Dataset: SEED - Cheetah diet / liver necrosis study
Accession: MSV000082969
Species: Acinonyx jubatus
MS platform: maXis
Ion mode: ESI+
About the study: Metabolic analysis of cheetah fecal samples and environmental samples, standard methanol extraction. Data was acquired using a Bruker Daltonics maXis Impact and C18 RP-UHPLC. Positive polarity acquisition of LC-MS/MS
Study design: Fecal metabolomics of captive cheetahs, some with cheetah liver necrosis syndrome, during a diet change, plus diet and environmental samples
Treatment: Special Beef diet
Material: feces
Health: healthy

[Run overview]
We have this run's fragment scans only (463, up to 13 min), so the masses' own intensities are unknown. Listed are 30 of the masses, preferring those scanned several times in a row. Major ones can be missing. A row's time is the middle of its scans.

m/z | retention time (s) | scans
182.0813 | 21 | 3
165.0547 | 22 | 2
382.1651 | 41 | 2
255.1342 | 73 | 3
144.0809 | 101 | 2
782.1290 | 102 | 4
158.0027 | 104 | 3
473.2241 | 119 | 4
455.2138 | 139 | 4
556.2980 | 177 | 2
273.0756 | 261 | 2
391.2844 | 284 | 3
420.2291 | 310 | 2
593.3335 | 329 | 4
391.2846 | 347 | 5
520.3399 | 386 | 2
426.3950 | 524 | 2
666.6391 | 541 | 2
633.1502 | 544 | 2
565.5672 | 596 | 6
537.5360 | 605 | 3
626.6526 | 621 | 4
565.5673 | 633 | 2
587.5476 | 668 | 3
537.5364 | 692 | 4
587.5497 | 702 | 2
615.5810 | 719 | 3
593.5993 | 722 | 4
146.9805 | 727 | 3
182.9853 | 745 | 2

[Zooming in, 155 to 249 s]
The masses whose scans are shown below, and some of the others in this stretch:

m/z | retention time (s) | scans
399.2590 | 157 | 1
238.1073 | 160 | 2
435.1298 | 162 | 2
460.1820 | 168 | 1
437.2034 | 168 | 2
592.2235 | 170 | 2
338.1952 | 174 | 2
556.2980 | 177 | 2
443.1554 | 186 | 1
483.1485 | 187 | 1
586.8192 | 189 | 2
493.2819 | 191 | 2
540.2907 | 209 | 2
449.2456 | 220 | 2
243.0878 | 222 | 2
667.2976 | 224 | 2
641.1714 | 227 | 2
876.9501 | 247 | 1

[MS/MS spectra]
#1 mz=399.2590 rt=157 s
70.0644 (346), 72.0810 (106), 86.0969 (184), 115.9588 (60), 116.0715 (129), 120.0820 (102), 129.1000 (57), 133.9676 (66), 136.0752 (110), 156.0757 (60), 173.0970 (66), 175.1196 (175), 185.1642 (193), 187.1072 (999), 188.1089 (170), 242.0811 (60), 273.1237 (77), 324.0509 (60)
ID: Likely formula C19H34N4O5 ([M+H]+, ion C19H35N4O5+). (p = 0.77).
Candidates for C19H34N4O5 [M+H]+, with the chance of each:
- CCC(C)C(NC(=O)C(N)C(C)C)C(=O)N1CCCC1C(=O)NC(C)C(=O)O (in silico): 0.07
- CC(C)CC(N)C(=O)NC(C(=O)N1CCCC1C(=O)NC(C)C(=O)O)C(C)C (in silico): 0.05
- CCC(C)C(N)C(=O)NC(C(=O)N1CCCC1C(=O)NC(C)C(=O)O)C(C)C (in silico): 0.03
- CC(C)CC(NC(=O)C(N)C(C)C)C(=O)N1CCCC1C(=O)NC(C)C(=O)O (in silico): 0.03
- none of these: 0.82
Peaks:
- m/z 187.1072 C8H15N2O3+
- m/z 185.1642 C10H21N2O+
- m/z 175.1196 C6H15N4O2+
- m/z 173.0970 C12H13O+
- m/z 136.0752 C8H10NO+
- m/z 116.0715 C5H10NO2+
- m/z 86.0969 C5H12N+
- m/z 72.0810 C4H10N+
- m/z 70.0644 C4H8N+

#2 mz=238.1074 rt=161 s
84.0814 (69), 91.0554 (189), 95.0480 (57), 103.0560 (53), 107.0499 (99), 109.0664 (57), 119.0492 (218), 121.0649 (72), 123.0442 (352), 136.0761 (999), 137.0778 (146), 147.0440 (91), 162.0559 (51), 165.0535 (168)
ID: Likely 3-(4-hydroxyphenyl)-2-(propanoylamino)propanoic acid, CCC(=O)NC(Cc1ccc(O)cc1)C(=O)O (C12H15NO4, [M+H]+). (p = 0.80).
Candidates for C12H15NO4 [M+H]+, with the chance of each:
- 3-(4-hydroxyphenyl)-2-(propanoylamino)propanoic acid, CCC(=O)NC(Cc1ccc(O)cc1)C(=O)O: 0.80
- none of these: 0.20
Peaks:
- m/z 162.0559 C9H8NO2+
- m/z 147.0440 C9H7O2+
- m/z 136.0761 C8H10NO+ tyrosine immonium
- m/z 123.0442 C7H7O2+
- m/z 121.0649 C8H9O+
- m/z 119.0492 C8H7O+
- m/z 107.0499 C7H7O+ hydroxybenzyl
- m/z 84.0814 C5H10N+

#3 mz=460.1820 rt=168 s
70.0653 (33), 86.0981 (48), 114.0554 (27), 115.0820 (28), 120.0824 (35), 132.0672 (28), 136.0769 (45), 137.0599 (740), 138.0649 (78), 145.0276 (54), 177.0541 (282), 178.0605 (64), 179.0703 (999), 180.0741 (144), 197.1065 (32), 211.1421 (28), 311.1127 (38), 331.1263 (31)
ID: Ion formula probably C20H30NO11+. (p = 0.80).
Peaks:
- m/z 179.0703 C10H11O3+
- m/z 177.0541 C10H9O3+
- m/z 145.0276 C9H5O2+
- m/z 137.0599 C8H9O2+

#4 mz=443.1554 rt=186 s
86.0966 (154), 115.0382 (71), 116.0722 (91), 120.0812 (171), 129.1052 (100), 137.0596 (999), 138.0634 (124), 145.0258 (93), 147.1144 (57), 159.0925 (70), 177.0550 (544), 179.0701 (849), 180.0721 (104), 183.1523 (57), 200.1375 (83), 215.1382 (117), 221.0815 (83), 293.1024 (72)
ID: Low-mass fragments fit 159.0925 C10H11N2+, 120.0812 C8H10N+, 86.0966 C5H12N+.

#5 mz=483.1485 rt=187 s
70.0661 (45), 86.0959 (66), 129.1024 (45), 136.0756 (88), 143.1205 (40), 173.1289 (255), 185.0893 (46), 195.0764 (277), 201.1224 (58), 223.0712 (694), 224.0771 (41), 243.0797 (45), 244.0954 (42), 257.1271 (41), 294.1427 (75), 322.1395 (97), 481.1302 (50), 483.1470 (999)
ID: Low-mass fragments fit 173.1289 C8H17N2O2+, 136.0756 C8H10NO+, 129.1024 C6H13N2O+, 86.0959 C5H12N+.

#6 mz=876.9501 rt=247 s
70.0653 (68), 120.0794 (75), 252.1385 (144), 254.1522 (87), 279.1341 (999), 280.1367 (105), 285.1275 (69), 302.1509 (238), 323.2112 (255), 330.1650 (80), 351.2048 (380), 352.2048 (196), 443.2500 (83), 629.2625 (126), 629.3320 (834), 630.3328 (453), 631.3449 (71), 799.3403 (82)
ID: Low-mass fragments fit 70.0653 C4H8N+.

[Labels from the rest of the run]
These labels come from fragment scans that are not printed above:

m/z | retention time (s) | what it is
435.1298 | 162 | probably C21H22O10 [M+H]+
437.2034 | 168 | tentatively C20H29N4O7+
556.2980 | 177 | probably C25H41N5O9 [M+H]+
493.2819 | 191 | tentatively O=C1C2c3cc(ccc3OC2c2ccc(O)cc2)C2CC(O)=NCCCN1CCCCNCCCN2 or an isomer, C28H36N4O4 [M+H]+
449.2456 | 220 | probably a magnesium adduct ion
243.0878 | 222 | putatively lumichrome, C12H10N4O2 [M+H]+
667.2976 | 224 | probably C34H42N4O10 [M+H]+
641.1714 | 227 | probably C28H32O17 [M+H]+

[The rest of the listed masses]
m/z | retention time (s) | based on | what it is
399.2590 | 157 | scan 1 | probably C19H34N4O5 [M+H]+
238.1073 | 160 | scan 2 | likely 3-(4-hydroxyphenyl)-2-(propanoylamino)propanoic acid, C12H15NO4 [M+H]+
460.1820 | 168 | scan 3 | tentatively C20H30NO11+
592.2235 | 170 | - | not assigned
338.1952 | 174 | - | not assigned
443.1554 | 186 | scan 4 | not assigned
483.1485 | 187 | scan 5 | not assigned
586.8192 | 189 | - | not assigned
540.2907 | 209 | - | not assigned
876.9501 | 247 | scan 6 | not assigned